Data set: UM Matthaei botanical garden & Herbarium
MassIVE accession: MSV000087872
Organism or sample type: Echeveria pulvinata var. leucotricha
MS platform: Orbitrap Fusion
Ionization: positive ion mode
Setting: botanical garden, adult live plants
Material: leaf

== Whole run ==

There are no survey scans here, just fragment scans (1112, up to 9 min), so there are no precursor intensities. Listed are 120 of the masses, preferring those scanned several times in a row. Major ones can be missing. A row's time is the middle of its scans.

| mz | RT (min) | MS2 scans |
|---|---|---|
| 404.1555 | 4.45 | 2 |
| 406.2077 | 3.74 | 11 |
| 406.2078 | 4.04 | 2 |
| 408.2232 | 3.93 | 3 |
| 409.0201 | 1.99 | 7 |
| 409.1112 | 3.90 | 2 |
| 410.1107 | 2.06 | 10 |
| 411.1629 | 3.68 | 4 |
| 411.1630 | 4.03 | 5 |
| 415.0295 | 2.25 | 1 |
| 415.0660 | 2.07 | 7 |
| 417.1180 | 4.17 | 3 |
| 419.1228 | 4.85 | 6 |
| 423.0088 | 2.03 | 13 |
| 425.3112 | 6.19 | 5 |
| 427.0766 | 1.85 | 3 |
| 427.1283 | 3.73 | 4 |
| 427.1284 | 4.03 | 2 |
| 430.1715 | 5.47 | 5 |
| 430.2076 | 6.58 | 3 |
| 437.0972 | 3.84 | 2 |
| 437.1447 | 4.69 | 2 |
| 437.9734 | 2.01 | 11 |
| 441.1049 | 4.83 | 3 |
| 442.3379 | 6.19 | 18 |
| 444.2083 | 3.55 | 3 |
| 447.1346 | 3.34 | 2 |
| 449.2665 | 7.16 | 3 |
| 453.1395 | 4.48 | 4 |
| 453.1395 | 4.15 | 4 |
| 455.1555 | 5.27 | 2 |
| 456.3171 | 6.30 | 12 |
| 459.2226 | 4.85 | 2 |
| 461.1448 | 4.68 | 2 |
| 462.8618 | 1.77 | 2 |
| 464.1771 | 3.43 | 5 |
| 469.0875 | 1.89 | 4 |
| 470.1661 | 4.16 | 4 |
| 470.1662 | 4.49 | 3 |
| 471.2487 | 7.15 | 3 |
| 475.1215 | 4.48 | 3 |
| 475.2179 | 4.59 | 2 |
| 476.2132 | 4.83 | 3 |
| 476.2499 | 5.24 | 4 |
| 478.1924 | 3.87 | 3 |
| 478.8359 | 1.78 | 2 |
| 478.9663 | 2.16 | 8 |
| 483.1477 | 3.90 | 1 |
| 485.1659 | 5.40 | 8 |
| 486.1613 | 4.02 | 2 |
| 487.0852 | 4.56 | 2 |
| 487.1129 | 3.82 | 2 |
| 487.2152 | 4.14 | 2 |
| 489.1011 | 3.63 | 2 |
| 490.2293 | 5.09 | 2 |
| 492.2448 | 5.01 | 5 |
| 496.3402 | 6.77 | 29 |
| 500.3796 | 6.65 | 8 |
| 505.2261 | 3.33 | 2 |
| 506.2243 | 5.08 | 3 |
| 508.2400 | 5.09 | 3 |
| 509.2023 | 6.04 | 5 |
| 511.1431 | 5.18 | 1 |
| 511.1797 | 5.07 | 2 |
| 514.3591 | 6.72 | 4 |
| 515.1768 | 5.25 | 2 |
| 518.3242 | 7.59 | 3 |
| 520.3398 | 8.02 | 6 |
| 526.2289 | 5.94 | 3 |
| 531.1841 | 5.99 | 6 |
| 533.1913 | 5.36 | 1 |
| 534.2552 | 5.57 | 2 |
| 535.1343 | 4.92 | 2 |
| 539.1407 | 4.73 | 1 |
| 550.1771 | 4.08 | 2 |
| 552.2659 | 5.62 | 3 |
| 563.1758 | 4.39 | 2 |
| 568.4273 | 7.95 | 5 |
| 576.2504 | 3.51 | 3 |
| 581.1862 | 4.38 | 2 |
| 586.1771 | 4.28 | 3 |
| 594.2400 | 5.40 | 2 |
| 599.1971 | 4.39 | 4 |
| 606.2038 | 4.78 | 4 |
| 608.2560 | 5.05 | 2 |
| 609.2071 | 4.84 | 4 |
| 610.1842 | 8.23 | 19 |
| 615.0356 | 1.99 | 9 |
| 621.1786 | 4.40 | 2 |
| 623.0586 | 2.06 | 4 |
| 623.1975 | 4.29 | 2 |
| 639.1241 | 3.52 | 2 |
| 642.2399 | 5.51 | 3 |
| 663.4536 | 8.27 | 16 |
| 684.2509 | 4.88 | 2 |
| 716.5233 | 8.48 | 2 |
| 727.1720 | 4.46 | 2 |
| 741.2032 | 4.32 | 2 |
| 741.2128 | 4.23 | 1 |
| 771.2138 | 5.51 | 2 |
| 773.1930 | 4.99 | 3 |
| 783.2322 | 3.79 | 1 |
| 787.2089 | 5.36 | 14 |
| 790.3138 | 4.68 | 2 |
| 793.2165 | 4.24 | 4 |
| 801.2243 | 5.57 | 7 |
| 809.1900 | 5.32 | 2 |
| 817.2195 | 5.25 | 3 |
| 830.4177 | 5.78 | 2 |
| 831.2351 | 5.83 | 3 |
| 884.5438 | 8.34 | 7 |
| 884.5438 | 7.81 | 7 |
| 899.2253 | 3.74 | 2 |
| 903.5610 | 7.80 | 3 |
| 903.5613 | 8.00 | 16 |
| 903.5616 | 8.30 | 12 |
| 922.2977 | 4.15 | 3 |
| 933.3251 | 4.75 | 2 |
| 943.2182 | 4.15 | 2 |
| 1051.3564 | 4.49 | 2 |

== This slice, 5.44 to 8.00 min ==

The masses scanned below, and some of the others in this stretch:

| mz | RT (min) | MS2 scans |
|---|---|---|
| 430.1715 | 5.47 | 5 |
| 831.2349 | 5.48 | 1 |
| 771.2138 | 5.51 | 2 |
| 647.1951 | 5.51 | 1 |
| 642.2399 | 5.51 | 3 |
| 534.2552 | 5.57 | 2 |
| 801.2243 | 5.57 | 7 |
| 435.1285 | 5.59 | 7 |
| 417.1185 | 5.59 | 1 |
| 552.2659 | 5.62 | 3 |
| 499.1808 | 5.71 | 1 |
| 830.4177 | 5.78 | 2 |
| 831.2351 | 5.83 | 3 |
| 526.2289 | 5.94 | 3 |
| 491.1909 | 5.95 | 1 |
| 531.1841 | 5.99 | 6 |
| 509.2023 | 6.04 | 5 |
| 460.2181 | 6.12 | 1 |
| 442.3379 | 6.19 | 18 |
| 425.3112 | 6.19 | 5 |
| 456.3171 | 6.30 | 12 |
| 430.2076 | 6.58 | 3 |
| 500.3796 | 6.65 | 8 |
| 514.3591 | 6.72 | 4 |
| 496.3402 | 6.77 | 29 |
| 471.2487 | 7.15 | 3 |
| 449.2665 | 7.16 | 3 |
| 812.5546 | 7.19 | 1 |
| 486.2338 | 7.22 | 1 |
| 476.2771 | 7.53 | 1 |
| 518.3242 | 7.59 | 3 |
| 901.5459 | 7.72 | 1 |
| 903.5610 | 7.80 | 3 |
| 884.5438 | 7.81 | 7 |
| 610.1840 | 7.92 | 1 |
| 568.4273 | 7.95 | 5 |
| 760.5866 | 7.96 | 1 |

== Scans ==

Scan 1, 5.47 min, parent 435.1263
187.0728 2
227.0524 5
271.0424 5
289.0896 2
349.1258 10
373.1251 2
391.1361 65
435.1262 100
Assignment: C19H24NaO10+; most likely C19H24O10 as [M+Na]+. No structure assigned.
Assigned peaks: 435.1262 = C19H24NaO10+ (precursor); 391.1361 = C18H24NaO8+ (loss of CO2); 349.1258 = C16H22NaO7+ (loss of C3H2O3); 271.0424 = C9H12NaO8+ (loss of C10H12O2); 227.0524 = C8H12NaO6+
Ranked candidates for C19H24O10 [M+Na]+: C=CCc1ccc(OC2OC(COC(=O)CC(=O)O)C(O)C(O)C2O)c(OC)c1 0.45; something else 0.55

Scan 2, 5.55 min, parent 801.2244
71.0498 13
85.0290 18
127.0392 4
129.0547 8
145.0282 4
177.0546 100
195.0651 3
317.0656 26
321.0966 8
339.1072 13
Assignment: Tentatively COc1cc(C=CC(=O)OCC2OC(Oc3c(-c4ccc(O)c(OC)c4)oc4cc(O)cc(O)c4c3=O)C(OC3OC(C)C(O)C(O)C3O)C(O)C2O)ccc1O or a related isomer (C38H40O19, [M+H]+). Likely class: Flavonoids.
Assigned peaks: 339.1072 = C16H19O8+; 321.0966 = C16H17O7+; 317.0656 = C16H13O7+; 177.0546 = C10H9O3+; 145.0282 = C9H5O2+; 129.0547 = C6H9O3+; 85.0290 = C4H5O2+; 71.0498 = C4H7O+

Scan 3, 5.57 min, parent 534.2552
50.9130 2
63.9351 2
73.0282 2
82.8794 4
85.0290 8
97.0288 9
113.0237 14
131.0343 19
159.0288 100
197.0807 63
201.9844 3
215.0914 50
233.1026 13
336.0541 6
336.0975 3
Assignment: C24H40NO12+; most likely C24H36O12 as [M+NH4]+. No structure assigned.
Assigned peaks: 233.1026 = C10H17O6+; 215.0914 = C10H15O5+; 197.0807 = C10H13O4+; 159.0288 = C6H7O5+; 131.0343 = C5H7O4+; 113.0237 = C5H5O3+; 97.0288 = C5H5O2+; 85.0290 = C4H5O2+

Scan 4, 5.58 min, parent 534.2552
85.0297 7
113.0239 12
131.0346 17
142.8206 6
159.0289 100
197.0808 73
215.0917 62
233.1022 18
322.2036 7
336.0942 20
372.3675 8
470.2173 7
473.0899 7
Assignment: C24H40NO12+; most likely C24H36O12 as [M+NH4]+. No structure assigned.
Assigned peaks: 336.0942 = C12H18NO10+ (loss of C12H22O2); 233.1022 = C10H17O6+; 215.0917 = C10H15O5+; 197.0808 = C10H13O4+; 159.0289 = C6H7O5+; 131.0346 = C5H7O4+; 113.0239 = C5H5O3+

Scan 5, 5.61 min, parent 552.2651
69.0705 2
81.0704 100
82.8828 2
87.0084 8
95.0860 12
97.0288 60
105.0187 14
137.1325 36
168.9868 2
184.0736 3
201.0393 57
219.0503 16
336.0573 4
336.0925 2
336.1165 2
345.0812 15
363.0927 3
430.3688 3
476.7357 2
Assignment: C24H42NO13+; most likely C24H38O13 as [M+NH4]+. No structure assigned. Likely class: Fatty Acyls.
Assigned peaks: 336.0573 = C11H14NO11+; 219.0503 = C8H11O7+; 201.0393 = C8H9O6+; 137.1325 = C10H17+; 105.0187 = C3H5O4+; 97.0288 = C5H5O2+; 95.0860 = C7H11+; 87.0084 = C3H3O3+; 81.0704 = C6H9+

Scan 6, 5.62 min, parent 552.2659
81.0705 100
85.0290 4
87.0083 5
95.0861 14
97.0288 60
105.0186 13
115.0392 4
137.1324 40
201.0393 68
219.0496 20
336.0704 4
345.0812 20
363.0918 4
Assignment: C24H42NO13+; most likely C24H38O13 as [M+NH4]+. No structure assigned.
Assigned peaks: 219.0496 = C8H11O7+; 201.0393 = C8H9O6+; 137.1324 = C10H17+; 105.0186 = C3H5O4+; 97.0288 = C5H5O2+; 95.0861 = C7H11+; 87.0083 = C3H3O3+; 81.0705 = C6H9+

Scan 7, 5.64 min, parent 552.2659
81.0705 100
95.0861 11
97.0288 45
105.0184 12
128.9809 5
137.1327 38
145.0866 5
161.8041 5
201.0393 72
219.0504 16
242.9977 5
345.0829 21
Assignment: C24H42NO13+; most likely C24H38O13 as [M+NH4]+. No structure assigned.
Assigned peaks: 219.0504 = C8H11O7+; 201.0393 = C8H9O6+; 145.0866 = C7H13O3+; 137.1327 = C10H17+; 105.0184 = C3H5O4+; 97.0288 = C5H5O2+; 95.0861 = C7H11+; 81.0705 = C6H9+

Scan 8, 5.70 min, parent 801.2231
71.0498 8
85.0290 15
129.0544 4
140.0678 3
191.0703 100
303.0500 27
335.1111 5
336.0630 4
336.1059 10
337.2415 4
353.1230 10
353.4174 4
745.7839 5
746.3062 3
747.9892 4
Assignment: C38H41O19+; most likely C38H40O19 as [M+H]+. No structure assigned. Likely class: Flavonoids.
Assigned peaks: 353.1230 = C17H21O8+; 336.1059 = C13H20O10+•; 303.0500 = C15H11O7+; 191.0703 = C11H11O3+; 129.0544 = C6H9O3+; 85.0290 = C4H5O2+; 71.0498 = C4H7O+

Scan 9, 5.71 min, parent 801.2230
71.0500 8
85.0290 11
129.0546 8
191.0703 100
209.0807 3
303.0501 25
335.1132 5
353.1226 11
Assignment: Level 3: related to the [M+H]+ ion of Variabiloside E, CC1OC(OCC2OC(Oc3c(-c4ccc(O)c(O)c4)oc4cc(O)cc(O)c4c3=O)C(O)C(O)C2OC(=O)C=Cc2ccc(O)cc2)C(O)C(O)C1O, with +C2H4O (+44.0262 Da). So [M+H]+ of C38H40O19. The scaffold is a hypothesis.
Assigned peaks: 335.1132 = C17H19O7+; 303.0501 = C15H11O7+; 209.0807 = C11H13O4+; 191.0703 = C11H11O3+; 129.0546 = C6H9O3+; 85.0290 = C4H5O2+

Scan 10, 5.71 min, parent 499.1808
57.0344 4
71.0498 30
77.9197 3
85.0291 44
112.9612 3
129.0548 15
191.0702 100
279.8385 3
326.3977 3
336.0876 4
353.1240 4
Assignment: Ion formula C23H31O12+; adduct and structure open.
Assigned peaks: 191.0702 = C11H11O3+; 129.0548 = C6H9O3+; 85.0291 = C4H5O2+; 71.0498 = C4H7O+; 57.0344 = C3H5O+

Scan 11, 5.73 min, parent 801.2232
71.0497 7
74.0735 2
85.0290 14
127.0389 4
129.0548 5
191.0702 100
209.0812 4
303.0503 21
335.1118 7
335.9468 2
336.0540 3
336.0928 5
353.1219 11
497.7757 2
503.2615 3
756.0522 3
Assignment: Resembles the [M+H]+ spectrum of Variabiloside E (CC1OC(OCC2OC(Oc3c(-c4ccc(O)c(O)c4)oc4cc(O)cc(O)c4c3=O)C(O)C(O)C2OC(=O)C=Cc2ccc(O)cc2)C(O)C(O)C1O, m/z 757.1974); the precursor differs by +C2H4O. Ion C38H41O19+, neutral C38H40O19. The formula is firmer than the structure.
Assigned peaks: 303.0503 = C15H11O7+; 209.0812 = C11H13O4+; 191.0702 = C11H11O3+; 129.0548 = C6H9O3+; 127.0389 = C6H7O3+; 85.0290 = C4H5O2+

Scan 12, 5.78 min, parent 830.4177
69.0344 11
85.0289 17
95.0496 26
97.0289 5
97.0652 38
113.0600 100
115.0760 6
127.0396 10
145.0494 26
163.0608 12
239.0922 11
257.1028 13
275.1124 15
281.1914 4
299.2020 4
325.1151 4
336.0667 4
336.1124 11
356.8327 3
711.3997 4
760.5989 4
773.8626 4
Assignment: C40H64NO17+; most likely C40H60O17 as [M+NH4]+. No structure assigned.
Assigned peaks: 281.1914 = C20H25O+; 275.1124 = C12H19O7+; 257.1028 = C12H17O6+; 239.0922 = C12H15O5+; 163.0608 = C6H11O5+; 145.0494 = C6H9O4+; 127.0396 = C6H7O3+; 115.0760 = C6H11O2+; 113.0600 = C6H9O2+; 97.0652 = C6H9O+; 97.0289 = C5H5O2+; 95.0496 = C6H7O+; 85.0289 = C4H5O2+; 69.0344 = C4H5O+

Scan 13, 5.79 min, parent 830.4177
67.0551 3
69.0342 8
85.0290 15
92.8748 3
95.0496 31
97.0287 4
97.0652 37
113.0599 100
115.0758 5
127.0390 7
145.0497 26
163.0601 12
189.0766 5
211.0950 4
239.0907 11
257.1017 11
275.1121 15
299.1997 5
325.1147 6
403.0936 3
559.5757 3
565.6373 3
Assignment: C40H64NO17+; most likely C40H60O17 as [M+NH4]+. No structure assigned.
Assigned peaks: 325.1147 = C12H21O10+; 257.1017 = C12H17O6+; 189.0766 = C8H13O5+; 163.0601 = C6H11O5+; 145.0497 = C6H9O4+; 127.0390 = C6H7O3+; 115.0758 = C6H11O2+; 113.0599 = C6H9O2+; 97.0652 = C6H9O+; 95.0496 = C6H7O+; 85.0290 = C4H5O2+; 69.0342 = C4H5O+

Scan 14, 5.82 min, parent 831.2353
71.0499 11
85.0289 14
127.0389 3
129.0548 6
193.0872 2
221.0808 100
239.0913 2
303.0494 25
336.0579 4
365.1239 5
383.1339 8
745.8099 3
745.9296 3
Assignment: Ion formula C39H43O20+; adduct and structure open.
Assigned peaks: 383.1339 = C18H23O9+; 365.1239 = C18H21O8+; 221.0808 = C12H13O4+; 129.0548 = C6H9O3+; 85.0289 = C4H5O2+; 71.0499 = C4H7O+

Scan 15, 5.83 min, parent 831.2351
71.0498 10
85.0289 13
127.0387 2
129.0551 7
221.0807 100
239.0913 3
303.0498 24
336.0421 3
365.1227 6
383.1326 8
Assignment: Ion formula C39H43O20+; adduct and structure open. Likely class: Flavonoids.
Assigned peaks: 303.0498 = C15H11O7+; 221.0807 = C12H13O4+; 129.0551 = C6H9O3+; 85.0289 = C4H5O2+; 71.0498 = C4H7O+

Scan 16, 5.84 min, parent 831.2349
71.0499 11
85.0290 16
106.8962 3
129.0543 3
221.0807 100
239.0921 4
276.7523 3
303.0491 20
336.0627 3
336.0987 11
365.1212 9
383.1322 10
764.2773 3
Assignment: C39H43O20+; most likely C39H42O20 as [M+H]+. No structure assigned.
Assigned peaks: 239.0921 = C12H15O5+; 221.0807 = C12H13O4+; 85.0290 = C4H5O2+; 71.0499 = C4H7O+
Ranked candidates for C39H42O20 [M+H]+: COc1cc(C=CC(=O)OC2C(Oc3c(-c4ccc(O)c(O)c4)oc4cc(O)cc(O)c4c3=O)OC(COC3OC(C)C(O)C(O)C3O)C(O)C2O)cc(OC)c1OC (in silico) 0.07; COc1cc(C=CC(=O)OCC2OC(Oc3c(-c4ccc(O)c(O)c4)oc4cc(O)cc(O)c4c3=O)C(OC3OC(C)C(O)C(O)C3O)C(O)C2O)cc(OC)c1OC (in silico) 0.06; something else 0.87

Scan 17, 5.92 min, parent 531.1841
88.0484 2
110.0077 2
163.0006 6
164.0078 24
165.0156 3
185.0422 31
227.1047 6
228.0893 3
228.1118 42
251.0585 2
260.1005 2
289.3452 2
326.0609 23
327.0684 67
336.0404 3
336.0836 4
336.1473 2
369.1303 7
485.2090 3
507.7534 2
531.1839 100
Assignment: C25H32NaO11+; most likely C25H32O11 as [M+Na]+. No structure assigned.
Assigned peaks: 531.1839 = C25H32NaO11+ (precursor); 327.0684 = C12H16NaO9+; 326.0609 = C12H15NaO9+•; 228.1118 = C13H17NaO2+•; 227.1047 = C13H16NaO2+; 185.0422 = C6H10NaO5+; 165.0156 = C6H6NaO4+; 164.0078 = C6H5NaO4+•; 163.0006 = C6H4NaO4+

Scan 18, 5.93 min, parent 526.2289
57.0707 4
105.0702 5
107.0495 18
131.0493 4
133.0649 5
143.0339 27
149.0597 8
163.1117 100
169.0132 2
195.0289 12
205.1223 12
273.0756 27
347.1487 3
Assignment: Comes out with scan 17, and the two masses fit one molecule, C25H32O11, as [M+Na]+ there and [M+NH4]+ here. That would make the ion C25H36NO11+.
Assigned peaks: 273.0756 = C15H13O5+; 205.1223 = C13H17O2+; 195.0289 = C9H7O5+; 163.1117 = C11H15O+; 149.0597 = C9H9O2+; 143.0339 = C6H7O4+; 133.0649 = C9H9O+; 131.0493 = C9H7O+; 107.0495 = C7H7O+; 105.0702 = C8H9+; 57.0707 = C4H9+

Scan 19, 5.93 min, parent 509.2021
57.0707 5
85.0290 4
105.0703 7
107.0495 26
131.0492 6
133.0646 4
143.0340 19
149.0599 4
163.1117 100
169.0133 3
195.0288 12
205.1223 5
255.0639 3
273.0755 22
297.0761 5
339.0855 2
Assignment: Comes out with scan 17, and the two masses fit one molecule, C25H32O11, as [M+Na]+ there and [M+H]+ here. That would make the ion C25H33O11+.
Assigned peaks: 273.0755 = C15H13O5+; 205.1223 = C13H17O2+; 195.0288 = C9H7O5+; 163.1117 = C11H15O+; 149.0599 = C9H9O2+; 143.0340 = C6H7O4+; 133.0646 = C9H9O+; 131.0492 = C9H7O+; 107.0495 = C7H7O+; 105.0703 = C8H9+; 85.0290 = C4H5O2+; 57.0707 = C4H9+

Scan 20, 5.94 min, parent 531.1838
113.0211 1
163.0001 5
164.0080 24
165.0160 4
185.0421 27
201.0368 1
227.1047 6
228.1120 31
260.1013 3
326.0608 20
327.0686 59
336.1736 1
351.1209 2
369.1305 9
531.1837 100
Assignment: C25H32NaO11+; most likely C25H32O11 as [M+Na]+. No structure assigned.
Assigned peaks: 531.1837 = C25H32NaO11+ (precursor); 369.1305 = C19H22NaO6+ (loss of C6H10O5); 327.0686 = C12H16NaO9+; 326.0608 = C12H15NaO9+•; 228.1120 = C13H17NaO2+•; 227.1047 = C13H16NaO2+; 185.0421 = C6H10NaO5+; 165.0160 = C6H6NaO4+; 164.0080 = C6H5NaO4+•; 163.0001 = C6H4NaO4+

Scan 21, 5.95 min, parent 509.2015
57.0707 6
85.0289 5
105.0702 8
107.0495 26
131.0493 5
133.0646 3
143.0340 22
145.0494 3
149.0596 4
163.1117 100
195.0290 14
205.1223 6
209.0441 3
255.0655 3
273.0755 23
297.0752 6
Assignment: Elutes with scan 17, and together they fit one molecule, C25H32O11, as [M+Na]+ there and [M+H]+ here. The ion is then C25H33O11+.
Assigned peaks: 273.0755 = C15H13O5+; 205.1223 = C13H17O2+; 195.0290 = C9H7O5+; 163.1117 = C11H15O+; 149.0596 = C9H9O2+; 143.0340 = C6H7O4+; 131.0493 = C9H7O+; 107.0495 = C7H7O+; 105.0702 = C8H9+; 85.0289 = C4H5O2+; 57.0707 = C4H9+

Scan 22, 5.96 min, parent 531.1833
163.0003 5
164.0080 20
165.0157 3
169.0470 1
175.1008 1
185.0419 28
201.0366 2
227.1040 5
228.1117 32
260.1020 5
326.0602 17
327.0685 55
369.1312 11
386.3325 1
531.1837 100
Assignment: C25H32NaO11+; most likely C25H32O11 as [M+Na]+. No structure assigned.
Assigned peaks: 531.1837 = C25H32NaO11+ (precursor); 369.1312 = C19H22NaO6+ (loss of C6H10O5); 327.0685 = C12H16NaO9+; 228.1117 = C13H17NaO2+•; 227.1040 = C13H16NaO2+; 185.0419 = C6H10NaO5+; 165.0157 = C6H6NaO4+; 164.0080 = C6H5NaO4+•; 163.0003 = C6H4NaO4+

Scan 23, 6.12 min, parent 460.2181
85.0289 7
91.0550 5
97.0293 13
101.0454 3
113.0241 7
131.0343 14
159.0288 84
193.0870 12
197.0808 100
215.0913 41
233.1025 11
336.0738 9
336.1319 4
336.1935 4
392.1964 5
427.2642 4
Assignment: C21H34NO10+; most likely C21H30O10 as [M+NH4]+. No structure assigned.
Assigned peaks: 233.1025 = C10H17O6+; 215.0913 = C10H15O5+; 197.0808 = C10H13O4+; 193.0870 = C11H13O3+; 159.0288 = C6H7O5+; 131.0343 = C5H7O4+; 113.0241 = C5H5O3+; 97.0293 = C5H5O2+; 91.0550 = C7H7+; 85.0289 = C4H5O2+

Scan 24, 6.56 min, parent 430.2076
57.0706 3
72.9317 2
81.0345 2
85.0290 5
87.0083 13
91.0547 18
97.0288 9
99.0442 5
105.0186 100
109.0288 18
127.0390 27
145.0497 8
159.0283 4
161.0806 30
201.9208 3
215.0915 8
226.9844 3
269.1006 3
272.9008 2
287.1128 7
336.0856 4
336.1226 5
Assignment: C20H32NO9+; most likely C20H28O9 as [M+NH4]+. No structure assigned.
Assigned peaks: 287.1128 = C13H19O7+ (loss of C7H13NO2); 215.0915 = C10H15O5+; 161.0806 = C7H13O4+; 145.0497 = C6H9O4+; 127.0390 = C6H7O3+; 109.0288 = C6H5O2+; 105.0186 = C3H5O4+; 99.0442 = C5H7O2+; 97.0288 = C5H5O2+; 91.0547 = C7H7+; 87.0083 = C3H3O3+; 85.0290 = C4H5O2+

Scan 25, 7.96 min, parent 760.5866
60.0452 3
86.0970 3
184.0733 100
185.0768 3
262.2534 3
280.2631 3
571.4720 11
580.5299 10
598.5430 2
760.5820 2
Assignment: PC 34:1, C42H82NO8P, [M+H]+; phosphatidylcholine by its class-specific fragments.
Assigned peaks: 760.5820 = C42H83NO8P+ (precursor); 580.5299 = C36H70NO4+ (loss of C6H13O4P); 184.0733 = C5H15NO4P+

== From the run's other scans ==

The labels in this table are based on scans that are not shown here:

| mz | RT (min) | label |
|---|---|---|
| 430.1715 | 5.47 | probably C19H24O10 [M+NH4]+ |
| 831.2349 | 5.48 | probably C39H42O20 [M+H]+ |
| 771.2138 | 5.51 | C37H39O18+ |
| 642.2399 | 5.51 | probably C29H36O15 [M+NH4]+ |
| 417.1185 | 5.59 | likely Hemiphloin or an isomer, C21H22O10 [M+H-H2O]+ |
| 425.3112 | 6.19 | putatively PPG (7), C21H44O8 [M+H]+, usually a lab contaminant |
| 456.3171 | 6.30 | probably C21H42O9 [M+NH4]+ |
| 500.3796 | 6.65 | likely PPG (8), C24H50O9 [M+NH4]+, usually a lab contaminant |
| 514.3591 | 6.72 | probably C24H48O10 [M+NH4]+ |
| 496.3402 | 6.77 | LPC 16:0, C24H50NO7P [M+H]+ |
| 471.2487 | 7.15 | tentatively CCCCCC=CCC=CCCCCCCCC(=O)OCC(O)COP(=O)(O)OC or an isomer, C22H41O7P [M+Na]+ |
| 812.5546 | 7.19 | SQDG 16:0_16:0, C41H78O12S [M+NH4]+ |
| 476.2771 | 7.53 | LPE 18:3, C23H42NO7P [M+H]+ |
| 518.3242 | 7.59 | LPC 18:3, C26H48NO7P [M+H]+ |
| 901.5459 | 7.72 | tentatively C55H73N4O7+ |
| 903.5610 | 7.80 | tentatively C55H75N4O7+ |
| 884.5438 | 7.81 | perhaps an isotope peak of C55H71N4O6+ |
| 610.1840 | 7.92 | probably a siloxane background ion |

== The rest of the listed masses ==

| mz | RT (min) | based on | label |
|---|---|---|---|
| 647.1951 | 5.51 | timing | probably [M+Na]+ of the molecule that gives 642.2399 (C29H36O15) |
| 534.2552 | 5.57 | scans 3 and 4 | probably C24H36O12 [M+NH4]+ |
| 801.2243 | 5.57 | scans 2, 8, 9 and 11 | tentatively COc1cc(C=CC(=O)OCC2OC(Oc3c(-c4ccc(O)c(OC)c4)oc4cc(O)cc(O)c4c3=O)C(OC3OC(C)C(O)C(O)C3O)C(O)C2O)ccc1O or an isomer, C38H40O19 [M+H]+ |
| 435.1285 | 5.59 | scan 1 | probably C19H24O10 [M+Na]+ |
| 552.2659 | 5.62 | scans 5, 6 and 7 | probably C24H38O13 [M+NH4]+ |
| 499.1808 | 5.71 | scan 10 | C23H31O12+ |
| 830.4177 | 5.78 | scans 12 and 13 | probably C40H60O17 [M+NH4]+ |
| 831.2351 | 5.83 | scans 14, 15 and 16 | probably C39H42O20 [M+H]+ |
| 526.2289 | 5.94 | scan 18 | probably C25H32O11 [M+NH4]+ |
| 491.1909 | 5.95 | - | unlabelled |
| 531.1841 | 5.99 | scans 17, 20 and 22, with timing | probably [M+Na]+ of the molecule that gives 509.2023 (C25H32O11) |
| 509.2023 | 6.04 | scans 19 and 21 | probably C25H32O11 [M+H]+ |
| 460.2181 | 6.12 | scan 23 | probably C21H30O10 [M+NH4]+ |
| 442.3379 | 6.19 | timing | probably [M+NH4]+ of the molecule that gives 425.3112 (putatively PPG (7)), usually a lab contaminant |
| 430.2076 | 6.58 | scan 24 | probably C20H28O9 [M+NH4]+ |
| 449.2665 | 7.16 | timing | probably [M+H]+ of the molecule that gives 471.2487 (tentatively CCCCCC=CCC=CCCCCCCCC(=O)OCC(O)COP(=O)(O)OC or an isomer) |
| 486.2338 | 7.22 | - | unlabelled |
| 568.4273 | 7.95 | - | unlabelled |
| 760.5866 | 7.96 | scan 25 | PC 34:1, C42H82NO8P [M+H]+ |

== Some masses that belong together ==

- At 5.51 min, 2 masses probably come from one molecule, C29H36O15: 642.2399 [M+NH4]+ and 647.1951 [M+Na]+.
- At 6.04 min, 2 masses probably come from one molecule, C25H32O11: 509.2023 [M+H]+ and 531.1841 [M+Na]+.
- At 6.19 min, 2 masses probably come from one molecule, putatively PPG (7) (C21H44O8), usually a lab contaminant: 425.3112 [M+H]+ and 442.3379 [M+NH4]+.
- At 7.15 min, 2 masses probably come from one molecule, tentatively CCCCCC=CCC=CCCCCCCCC(=O)OCC(O)COP(=O)(O)OC or an isomer (C22H41O7P): 471.2487 [M+Na]+ and 449.2665 [M+H]+.